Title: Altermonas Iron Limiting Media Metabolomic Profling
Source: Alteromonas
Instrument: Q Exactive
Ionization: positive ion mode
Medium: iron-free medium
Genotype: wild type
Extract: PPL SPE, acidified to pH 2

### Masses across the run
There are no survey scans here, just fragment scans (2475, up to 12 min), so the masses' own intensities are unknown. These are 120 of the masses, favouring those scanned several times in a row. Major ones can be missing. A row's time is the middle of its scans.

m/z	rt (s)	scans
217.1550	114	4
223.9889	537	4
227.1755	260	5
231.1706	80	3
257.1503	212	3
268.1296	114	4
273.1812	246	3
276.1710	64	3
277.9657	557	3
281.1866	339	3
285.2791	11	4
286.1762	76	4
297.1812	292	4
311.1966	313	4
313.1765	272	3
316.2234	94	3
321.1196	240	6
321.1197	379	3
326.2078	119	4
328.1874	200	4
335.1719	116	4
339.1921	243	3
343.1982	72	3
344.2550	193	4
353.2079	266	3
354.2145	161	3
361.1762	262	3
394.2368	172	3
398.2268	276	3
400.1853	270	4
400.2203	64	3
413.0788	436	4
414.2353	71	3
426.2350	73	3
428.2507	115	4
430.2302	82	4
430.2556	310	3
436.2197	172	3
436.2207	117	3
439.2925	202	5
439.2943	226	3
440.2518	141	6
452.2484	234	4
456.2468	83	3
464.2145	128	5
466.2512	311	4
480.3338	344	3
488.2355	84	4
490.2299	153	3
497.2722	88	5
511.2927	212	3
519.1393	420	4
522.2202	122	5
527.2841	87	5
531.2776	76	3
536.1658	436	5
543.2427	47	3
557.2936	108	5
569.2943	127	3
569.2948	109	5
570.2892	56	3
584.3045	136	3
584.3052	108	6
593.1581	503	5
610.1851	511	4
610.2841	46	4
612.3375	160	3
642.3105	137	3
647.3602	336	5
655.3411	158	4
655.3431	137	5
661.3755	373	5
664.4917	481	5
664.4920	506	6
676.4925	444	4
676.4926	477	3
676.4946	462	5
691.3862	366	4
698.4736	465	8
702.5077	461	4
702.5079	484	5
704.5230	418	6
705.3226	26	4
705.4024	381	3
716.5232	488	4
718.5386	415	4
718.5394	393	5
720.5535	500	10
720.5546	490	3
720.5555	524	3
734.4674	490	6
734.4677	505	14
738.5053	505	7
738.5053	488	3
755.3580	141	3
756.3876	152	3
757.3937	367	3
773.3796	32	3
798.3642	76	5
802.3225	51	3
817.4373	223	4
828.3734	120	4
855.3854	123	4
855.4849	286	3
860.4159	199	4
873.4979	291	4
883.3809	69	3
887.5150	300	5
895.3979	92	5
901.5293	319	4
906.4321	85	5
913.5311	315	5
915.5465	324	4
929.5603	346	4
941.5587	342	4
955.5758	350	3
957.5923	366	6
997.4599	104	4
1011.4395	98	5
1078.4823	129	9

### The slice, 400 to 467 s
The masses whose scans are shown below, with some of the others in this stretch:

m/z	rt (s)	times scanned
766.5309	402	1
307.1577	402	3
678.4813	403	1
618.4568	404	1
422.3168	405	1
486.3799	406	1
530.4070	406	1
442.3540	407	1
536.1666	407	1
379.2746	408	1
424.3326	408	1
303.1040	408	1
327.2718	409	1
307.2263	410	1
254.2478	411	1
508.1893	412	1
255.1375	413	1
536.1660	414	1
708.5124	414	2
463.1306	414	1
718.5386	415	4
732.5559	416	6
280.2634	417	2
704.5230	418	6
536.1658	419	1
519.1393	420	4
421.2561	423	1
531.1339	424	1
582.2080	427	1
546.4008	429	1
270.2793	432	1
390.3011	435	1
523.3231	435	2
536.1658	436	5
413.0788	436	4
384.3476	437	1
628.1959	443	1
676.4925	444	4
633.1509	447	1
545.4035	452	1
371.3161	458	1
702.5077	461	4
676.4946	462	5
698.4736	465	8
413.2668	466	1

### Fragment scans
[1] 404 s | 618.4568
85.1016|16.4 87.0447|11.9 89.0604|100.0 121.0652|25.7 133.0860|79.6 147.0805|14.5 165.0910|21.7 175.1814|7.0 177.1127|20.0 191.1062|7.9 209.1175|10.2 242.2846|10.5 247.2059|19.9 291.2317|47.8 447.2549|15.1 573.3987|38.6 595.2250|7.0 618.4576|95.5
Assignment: C33H64NO9+; most likely C33H60O9 as [M+NH4]+. No structure assigned.
Fragment ions:
  85.1016: C6H13+
  87.0447: C4H7O2+
  121.0652: C8H9O+
  147.0805: C10H11O+
  165.0910: C10H13O2+
  191.1062: C12H15O2+
  209.1175: C12H17O3+
  242.2846: C16H36N+
  247.2059: C17H27O+
  291.2317: C19H31O2+
  573.3987: C31H57O9+ (C2H7N lost)
  618.4576: C33H64NO9+ precursor

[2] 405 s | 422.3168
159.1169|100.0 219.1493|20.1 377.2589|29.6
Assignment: Composition C27H40N3O+; not identified further.
Fragment ions:
  159.1169: C12H15+
  219.1493: C13H19N2O+
  377.2589: C25H33N2O+ (C2H7N lost)

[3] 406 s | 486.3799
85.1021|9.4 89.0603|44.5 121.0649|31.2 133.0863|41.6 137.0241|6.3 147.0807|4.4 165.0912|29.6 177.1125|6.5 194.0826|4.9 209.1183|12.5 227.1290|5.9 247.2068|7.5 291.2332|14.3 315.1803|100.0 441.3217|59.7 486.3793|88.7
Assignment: C27H52NO6+; most likely C27H48O6 as [M+NH4]+. No structure assigned.
Fragment ions:
  85.1021: C6H13+
  121.0649: C8H9O+
  137.0241: C7H5O3+
  147.0807: C10H11O+
  165.0912: C10H13O2+
  209.1183: C12H17O3+
  227.1290: C12H19O4+
  247.2068: C17H27O+
  315.1803: C16H27O6+ (C11H25N lost)
  441.3217: C25H45O6+ (C2H7N lost)
  486.3793: C27H52NO6+ precursor

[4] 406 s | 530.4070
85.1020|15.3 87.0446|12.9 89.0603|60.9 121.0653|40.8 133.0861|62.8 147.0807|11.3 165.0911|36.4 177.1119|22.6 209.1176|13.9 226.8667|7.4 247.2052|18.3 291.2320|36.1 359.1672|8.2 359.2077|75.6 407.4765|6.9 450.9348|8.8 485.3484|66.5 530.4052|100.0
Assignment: C29H56NO7+; most likely C29H52O7 as [M+NH4]+. No structure assigned.
Fragment ions:
  85.1020: C6H13+
  87.0446: C4H7O2+
  121.0653: C8H9O+
  147.0807: C10H11O+
  165.0911: C10H13O2+
  209.1176: C12H17O3+
  247.2052: C17H27O+
  291.2320: C19H31O2+
  359.2077: C18H31O7+ (C11H25N lost)
  485.3484: C27H49O7+ (C2H7N lost)
  530.4052: C29H56NO7+ precursor

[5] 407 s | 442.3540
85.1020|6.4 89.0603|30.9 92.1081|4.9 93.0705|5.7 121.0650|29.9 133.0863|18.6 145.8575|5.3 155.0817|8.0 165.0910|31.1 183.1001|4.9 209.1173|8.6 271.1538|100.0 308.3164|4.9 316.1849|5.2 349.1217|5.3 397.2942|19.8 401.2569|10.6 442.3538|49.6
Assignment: C25H48NO5+; most likely C25H44O5 as [M+NH4]+. No structure assigned.
Fragment ions:
  85.1020: C6H13+
  93.0705: C7H9+
  121.0650: C8H9O+
  165.0910: C10H13O2+
  209.1173: C12H17O3+
  271.1538: C14H23O5+ (C11H25N lost)
  397.2942: C23H41O5+ (C2H7N lost)
  442.3538: C25H48NO5+ precursor

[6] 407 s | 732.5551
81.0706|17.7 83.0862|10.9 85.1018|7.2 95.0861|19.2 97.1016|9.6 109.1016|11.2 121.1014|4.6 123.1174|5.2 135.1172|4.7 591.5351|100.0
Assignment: phosphatidylethanolamine; PE 35:1; C40H78NO8P; [M+H]+.
Fragment ions:
  81.0706: C6H9+
  83.0862: C6H11+
  85.1018: C6H13+
  95.0861: C7H11+
  97.1016: C7H13+
  109.1016: C8H13+
  121.1014: C9H13+
  123.1174: C9H15+
  135.1172: C10H15+
  591.5351: C38H71O4+ (C2H8NO4P lost)

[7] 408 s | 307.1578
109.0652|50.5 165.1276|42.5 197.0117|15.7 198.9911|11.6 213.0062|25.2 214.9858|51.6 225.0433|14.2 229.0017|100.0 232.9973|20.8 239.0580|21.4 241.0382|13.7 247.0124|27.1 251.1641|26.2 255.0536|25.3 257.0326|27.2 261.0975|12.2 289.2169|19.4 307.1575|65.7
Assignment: Low-mass fragments fit 165.1276 C11H17O+, 109.0652 C7H9O+. No formula scored well. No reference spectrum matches.

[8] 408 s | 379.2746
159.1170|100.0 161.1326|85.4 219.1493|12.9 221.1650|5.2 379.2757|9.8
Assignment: Composition C25H35N2O+; not identified further.
Fragment ions:
  159.1170: C12H15+
  161.1326: C12H17+
  219.1493: C13H19N2O+ (C12H16 lost)
  221.1650: C13H21N2O+ (C12H14 lost)
  379.2757: C25H35N2O+ precursor

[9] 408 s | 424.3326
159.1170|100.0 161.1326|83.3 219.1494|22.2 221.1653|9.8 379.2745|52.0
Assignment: Composition C27H42N3O+; not identified further.
Fragment ions:
  159.1170: C12H15+
  161.1326: C12H17+
  219.1494: C13H19N2O+
  221.1653: C13H21N2O+
  379.2745: C25H35N2O+ (C2H7N lost)

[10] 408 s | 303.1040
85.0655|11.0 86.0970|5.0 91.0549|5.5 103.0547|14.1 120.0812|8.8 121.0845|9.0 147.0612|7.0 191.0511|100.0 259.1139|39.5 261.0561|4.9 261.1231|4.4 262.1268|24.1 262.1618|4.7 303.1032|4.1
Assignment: Mass differences fit CO2 to 259.1139. Low-mass fragments fit 103.0547 C8H7+, 91.0549 C7H7+, 86.0970 C5H12N+, 85.0655 C5H9O+. No formula scored well. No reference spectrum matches.

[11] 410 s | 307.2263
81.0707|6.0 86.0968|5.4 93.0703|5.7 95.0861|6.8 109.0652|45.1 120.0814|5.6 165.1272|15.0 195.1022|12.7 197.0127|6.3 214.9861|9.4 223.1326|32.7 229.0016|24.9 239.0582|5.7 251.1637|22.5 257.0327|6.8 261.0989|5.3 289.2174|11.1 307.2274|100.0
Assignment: Mass differences fit C4H8 to 251.1637. Low-mass fragments fit 109.0652 C7H9O+, 95.0861 C7H11+, 93.0703 C7H9+, 86.0968 C5H12N+, 81.0707 C6H9+. No formula scored well. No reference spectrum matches.

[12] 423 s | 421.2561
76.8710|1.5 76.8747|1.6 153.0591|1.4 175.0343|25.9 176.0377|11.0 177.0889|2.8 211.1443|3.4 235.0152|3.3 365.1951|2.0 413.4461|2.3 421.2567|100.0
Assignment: Composition C22H38NaO6+; not identified further. Another ion of the same compound would help confirm this.

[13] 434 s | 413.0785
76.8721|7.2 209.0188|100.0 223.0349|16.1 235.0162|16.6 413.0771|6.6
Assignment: Ranked ion formulas (unconfirmed): C18H16F3N2O4S+, score 0.12. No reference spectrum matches.

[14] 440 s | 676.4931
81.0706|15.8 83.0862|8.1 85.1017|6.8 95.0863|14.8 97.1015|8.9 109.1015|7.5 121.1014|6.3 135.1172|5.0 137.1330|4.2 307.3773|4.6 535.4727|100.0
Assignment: Fragments are those of a phosphatidylethanolamine. Mass fits PE 31:1, C36H70NO8P, as [M+H]+.
Fragment ions:
  81.0706: C6H9+
  83.0862: C6H11+
  85.1017: C6H13+
  95.0863: C7H11+
  97.1015: C7H13+
  109.1015: C8H13+
  121.1014: C9H13+
  135.1172: C10H15+
  137.1330: C10H17+
  535.4727: C34H63O4+ (C2H8NO4P lost)

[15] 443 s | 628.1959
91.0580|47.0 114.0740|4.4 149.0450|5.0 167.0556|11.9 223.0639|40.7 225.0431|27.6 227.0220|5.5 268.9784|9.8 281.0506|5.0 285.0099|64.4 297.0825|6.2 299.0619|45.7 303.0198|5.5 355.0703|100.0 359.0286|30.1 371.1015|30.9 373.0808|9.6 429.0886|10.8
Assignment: Reads as siloxane background ion.

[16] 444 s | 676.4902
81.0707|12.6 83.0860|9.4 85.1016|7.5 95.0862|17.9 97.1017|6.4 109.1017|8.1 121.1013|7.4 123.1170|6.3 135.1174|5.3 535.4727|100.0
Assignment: PE 31:1, C36H70NO8P, [M+H]+; phosphatidylethanolamine by its class-specific fragments.
Fragment ions:
  81.0707: C6H9+
  83.0860: C6H11+
  85.1016: C6H13+
  95.0862: C7H11+
  97.1017: C7H13+
  109.1017: C8H13+
  121.1013: C9H13+
  123.1170: C9H15+
  135.1174: C10H15+
  535.4727: C34H63O4+ (C2H8NO4P lost)

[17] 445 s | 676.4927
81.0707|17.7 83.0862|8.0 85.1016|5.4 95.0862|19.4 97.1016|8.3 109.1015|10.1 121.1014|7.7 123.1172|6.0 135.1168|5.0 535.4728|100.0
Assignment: phosphatidylethanolamine; PE 31:1; C36H70NO8P; [M+H]+.
Fragment ions:
  81.0707: C6H9+
  83.0862: C6H11+
  85.1016: C6H13+
  95.0862: C7H11+
  97.1016: C7H13+
  109.1015: C8H13+
  121.1014: C9H13+
  123.1172: C9H15+
  135.1168: C10H15+
  535.4728: C34H63O4+ (C2H8NO4P lost)

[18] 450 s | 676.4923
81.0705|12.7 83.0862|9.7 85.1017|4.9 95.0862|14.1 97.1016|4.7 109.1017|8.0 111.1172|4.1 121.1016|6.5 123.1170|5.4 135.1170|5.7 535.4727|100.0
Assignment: PE 31:1, C36H70NO8P, [M+H]+; phosphatidylethanolamine by its class-specific fragments.
Fragment ions:
  81.0705: C6H9+
  83.0862: C6H11+
  85.1017: C6H13+
  95.0862: C7H11+
  97.1016: C7H13+
  109.1017: C8H13+
  111.1172: C8H15+
  121.1016: C9H13+
  123.1170: C9H15+
  135.1170: C10H15+
  535.4727: C34H63O4+ (C2H8NO4P lost)

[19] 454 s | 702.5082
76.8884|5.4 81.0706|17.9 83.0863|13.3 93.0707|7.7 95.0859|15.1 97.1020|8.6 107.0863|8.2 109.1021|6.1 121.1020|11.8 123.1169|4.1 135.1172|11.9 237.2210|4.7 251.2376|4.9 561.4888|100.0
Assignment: phosphatidylethanolamine; PE 33:2; C38H72NO8P; [M+H]+.
Fragment ions:
  81.0706: C6H9+
  83.0863: C6H11+
  93.0707: C7H9+
  95.0859: C7H11+
  97.1020: C7H13+
  107.0863: C8H11+
  109.1021: C8H13+
  121.1020: C9H13+
  123.1169: C9H15+
  135.1172: C10H15+
  237.2210: C16H29O+
  251.2376: C17H31O+
  561.4888: C36H65O4+ (C2H8NO4P lost)

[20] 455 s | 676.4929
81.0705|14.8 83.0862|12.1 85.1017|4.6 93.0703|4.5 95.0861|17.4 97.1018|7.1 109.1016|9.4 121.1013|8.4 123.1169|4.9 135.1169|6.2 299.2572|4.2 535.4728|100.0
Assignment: Fragments are those of a phosphatidylethanolamine. Mass fits PE 31:1, C36H70NO8P, as [M+H]+.
Fragment ions:
  81.0705: C6H9+
  83.0862: C6H11+
  85.1017: C6H13+
  93.0703: C7H9+
  95.0861: C7H11+
  97.1018: C7H13+
  109.1016: C8H13+
  121.1013: C9H13+
  123.1169: C9H15+
  135.1169: C10H15+
  299.2572: C18H35O3+
  535.4728: C34H63O4+ (C2H8NO4P lost)

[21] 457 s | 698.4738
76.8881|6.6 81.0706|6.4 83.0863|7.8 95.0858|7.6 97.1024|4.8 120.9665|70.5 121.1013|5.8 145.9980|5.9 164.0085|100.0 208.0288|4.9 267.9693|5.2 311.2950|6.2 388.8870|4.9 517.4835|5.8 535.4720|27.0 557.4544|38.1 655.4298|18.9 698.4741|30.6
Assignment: C36H70NNaO8P+; most likely C36H70NO8P as [M+Na]+. No structure assigned. Class: Glycerophospholipids.
Fragment ions:
  81.0706: C6H9+
  83.0863: C6H11+
  95.0858: C7H11+
  121.1013: C9H13+
  145.9980: C2H6NNaO3P+
  164.0085: C2H8NNaO4P+
  311.2950: C20H39O2+
  517.4835: C31H65O5+ (C5H5NNaO3P lost)
  557.4544: C34H62NaO4+ (C2H8NO4P lost)
  655.4298: C34H65NaO8P+ (C2H5N lost)
  698.4741: C36H70NNaO8P+ precursor

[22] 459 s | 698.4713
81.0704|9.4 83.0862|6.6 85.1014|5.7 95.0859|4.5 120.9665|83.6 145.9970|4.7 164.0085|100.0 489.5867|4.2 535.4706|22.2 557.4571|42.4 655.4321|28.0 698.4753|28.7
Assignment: C36H70NNaO8P+; most likely C36H70NO8P as [M+Na]+. No structure assigned. Class: Glycerophospholipids.
Fragment ions:
  81.0704: C6H9+
  83.0862: C6H11+
  85.1014: C6H13+
  95.0859: C7H11+
  145.9970: C2H6NNaO3P+
  164.0085: C2H8NNaO4P+
  655.4321: C34H65NaO8P+ (C2H5N lost)
  698.4753: C36H70NNaO8P+ precursor

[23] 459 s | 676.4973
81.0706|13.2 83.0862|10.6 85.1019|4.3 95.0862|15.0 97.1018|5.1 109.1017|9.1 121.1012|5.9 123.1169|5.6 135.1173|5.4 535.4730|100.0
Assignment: Low-mass fragments fit 135.1173 C10H15+, 123.1169 C9H15+, 121.1012 C9H13+, 109.1017 C8H13+, 97.1018 C7H13+, 95.0862 C7H11+, 83.0862 C6H11+, 81.0706 C6H9+. Ranked ion formulas (unconfirmed): C43H66NO5+, score 0.09. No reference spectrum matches.

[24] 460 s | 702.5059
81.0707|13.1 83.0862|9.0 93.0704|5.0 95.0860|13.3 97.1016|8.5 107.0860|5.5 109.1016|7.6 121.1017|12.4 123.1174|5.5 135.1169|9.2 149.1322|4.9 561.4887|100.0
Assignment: Level 3: PE 33:2 | C38H72NO8P | [M+H]+.
Fragment ions:
  81.0707: C6H9+
  83.0862: C6H11+
  93.0704: C7H9+
  95.0860: C7H11+
  97.1016: C7H13+
  107.0860: C8H11+
  109.1016: C8H13+
  121.1017: C9H13+
  123.1174: C9H15+
  135.1169: C10H15+
  149.1322: C11H17+
  561.4887: C36H65O4+ (C2H8NO4P lost)

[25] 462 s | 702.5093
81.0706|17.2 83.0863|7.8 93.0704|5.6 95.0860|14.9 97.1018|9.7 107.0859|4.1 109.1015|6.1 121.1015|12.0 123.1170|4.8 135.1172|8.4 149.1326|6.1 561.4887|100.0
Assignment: Lipid: PE 33:2 (C38H72NO8P, [M+H]+).
Fragment ions:
  81.0706: C6H9+
  83.0863: C6H11+
  93.0704: C7H9+
  95.0860: C7H11+
  97.1018: C7H13+
  107.0859: C8H11+
  109.1015: C8H13+
  121.1015: C9H13+
  123.1170: C9H15+
  135.1172: C10H15+
  149.1326: C11H17+
  561.4887: C36H65O4+ (C2H8NO4P lost)

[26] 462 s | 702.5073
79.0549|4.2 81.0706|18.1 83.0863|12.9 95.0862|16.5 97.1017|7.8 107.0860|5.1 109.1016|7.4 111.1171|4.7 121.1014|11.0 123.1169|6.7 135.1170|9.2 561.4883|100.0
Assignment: PE 33:2, C38H72NO8P, [M+H]+; phosphatidylethanolamine by its class-specific fragments.
Fragment ions:
  79.0549: C6H7+
  81.0706: C6H9+
  83.0863: C6H11+
  95.0862: C7H11+
  97.1017: C7H13+
  107.0860: C8H11+
  109.1016: C8H13+
  111.1171: C8H15+
  121.1014: C9H13+
  123.1169: C9H15+
  135.1170: C10H15+
  561.4883: C36H65O4+ (C2H8NO4P lost)

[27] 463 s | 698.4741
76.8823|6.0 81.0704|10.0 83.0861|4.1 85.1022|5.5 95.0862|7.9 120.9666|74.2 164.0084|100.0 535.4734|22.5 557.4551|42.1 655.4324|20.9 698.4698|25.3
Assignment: C36H70NNaO8P+; most likely C36H70NO8P as [M+Na]+. No structure assigned. Class: Glycerophospholipids.
Fragment ions:
  81.0704: C6H9+
  83.0861: C6H11+
  85.1022: C6H13+
  95.0862: C7H11+
  164.0084: C2H8NNaO4P+
  535.4734: C34H63O4+ (C2H7NNaO4P lost)
  557.4551: C34H62NaO4+ (C2H8NO4P lost)
  655.4324: C34H65NaO8P+ (C2H5N lost)
  698.4698: C36H70NNaO8P+ precursor

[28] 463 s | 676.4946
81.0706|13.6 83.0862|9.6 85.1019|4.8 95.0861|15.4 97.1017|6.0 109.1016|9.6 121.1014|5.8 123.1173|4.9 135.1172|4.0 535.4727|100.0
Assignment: Level 3: PE 31:1 | C36H70NO8P | [M+H]+.
Fragment ions:
  81.0706: C6H9+
  83.0862: C6H11+
  85.1019: C6H13+
  95.0861: C7H11+
  97.1017: C7H13+
  109.1016: C8H13+
  121.1014: C9H13+
  123.1173: C9H15+
  135.1172: C10H15+
  535.4727: C34H63O4+ (C2H8NO4P lost)

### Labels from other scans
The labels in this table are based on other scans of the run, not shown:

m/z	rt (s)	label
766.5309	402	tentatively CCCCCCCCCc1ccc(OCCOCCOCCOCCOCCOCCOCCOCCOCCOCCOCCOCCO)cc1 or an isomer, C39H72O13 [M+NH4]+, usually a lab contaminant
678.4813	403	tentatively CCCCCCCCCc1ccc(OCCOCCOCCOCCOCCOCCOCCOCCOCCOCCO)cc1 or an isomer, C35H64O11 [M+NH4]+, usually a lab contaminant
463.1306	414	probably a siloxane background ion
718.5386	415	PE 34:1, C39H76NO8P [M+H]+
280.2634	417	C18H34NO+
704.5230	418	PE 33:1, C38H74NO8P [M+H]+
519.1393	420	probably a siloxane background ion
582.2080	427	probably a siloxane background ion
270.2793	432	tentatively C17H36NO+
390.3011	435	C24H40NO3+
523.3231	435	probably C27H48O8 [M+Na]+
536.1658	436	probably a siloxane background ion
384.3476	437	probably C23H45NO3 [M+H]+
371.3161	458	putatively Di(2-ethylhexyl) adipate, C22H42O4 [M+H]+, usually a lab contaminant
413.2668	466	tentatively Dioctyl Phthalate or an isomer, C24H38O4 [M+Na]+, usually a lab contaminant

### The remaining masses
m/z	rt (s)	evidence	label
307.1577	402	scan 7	unknown
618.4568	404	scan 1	probably C33H60O9 [M+NH4]+
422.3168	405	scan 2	C27H40N3O+
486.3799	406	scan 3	probably C27H48O6 [M+NH4]+
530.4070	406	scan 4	probably C29H52O7 [M+NH4]+
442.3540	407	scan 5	probably C25H44O5 [M+NH4]+
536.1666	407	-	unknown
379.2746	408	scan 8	C25H35N2O+
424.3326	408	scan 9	C27H42N3O+
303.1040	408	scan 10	unknown
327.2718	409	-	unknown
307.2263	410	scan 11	unknown
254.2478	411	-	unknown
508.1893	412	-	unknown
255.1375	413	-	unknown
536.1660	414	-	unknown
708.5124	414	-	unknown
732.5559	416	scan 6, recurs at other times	PE 35:1, C40H78NO8P [M+H]+ (perhaps background, or a peak's tail)
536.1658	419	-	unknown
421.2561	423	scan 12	probably C22H38NaO6+
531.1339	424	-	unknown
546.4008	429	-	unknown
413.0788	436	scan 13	unknown
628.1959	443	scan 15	probably a siloxane background ion
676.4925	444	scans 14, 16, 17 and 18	PE 31:1, C36H70NO8P [M+H]+
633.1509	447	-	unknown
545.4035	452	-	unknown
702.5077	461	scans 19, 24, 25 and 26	PE 33:2, C38H72NO8P [M+H]+
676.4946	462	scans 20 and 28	PE 31:1, C36H70NO8P [M+H]+
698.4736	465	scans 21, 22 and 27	probably C36H70NO8P [M+Na]+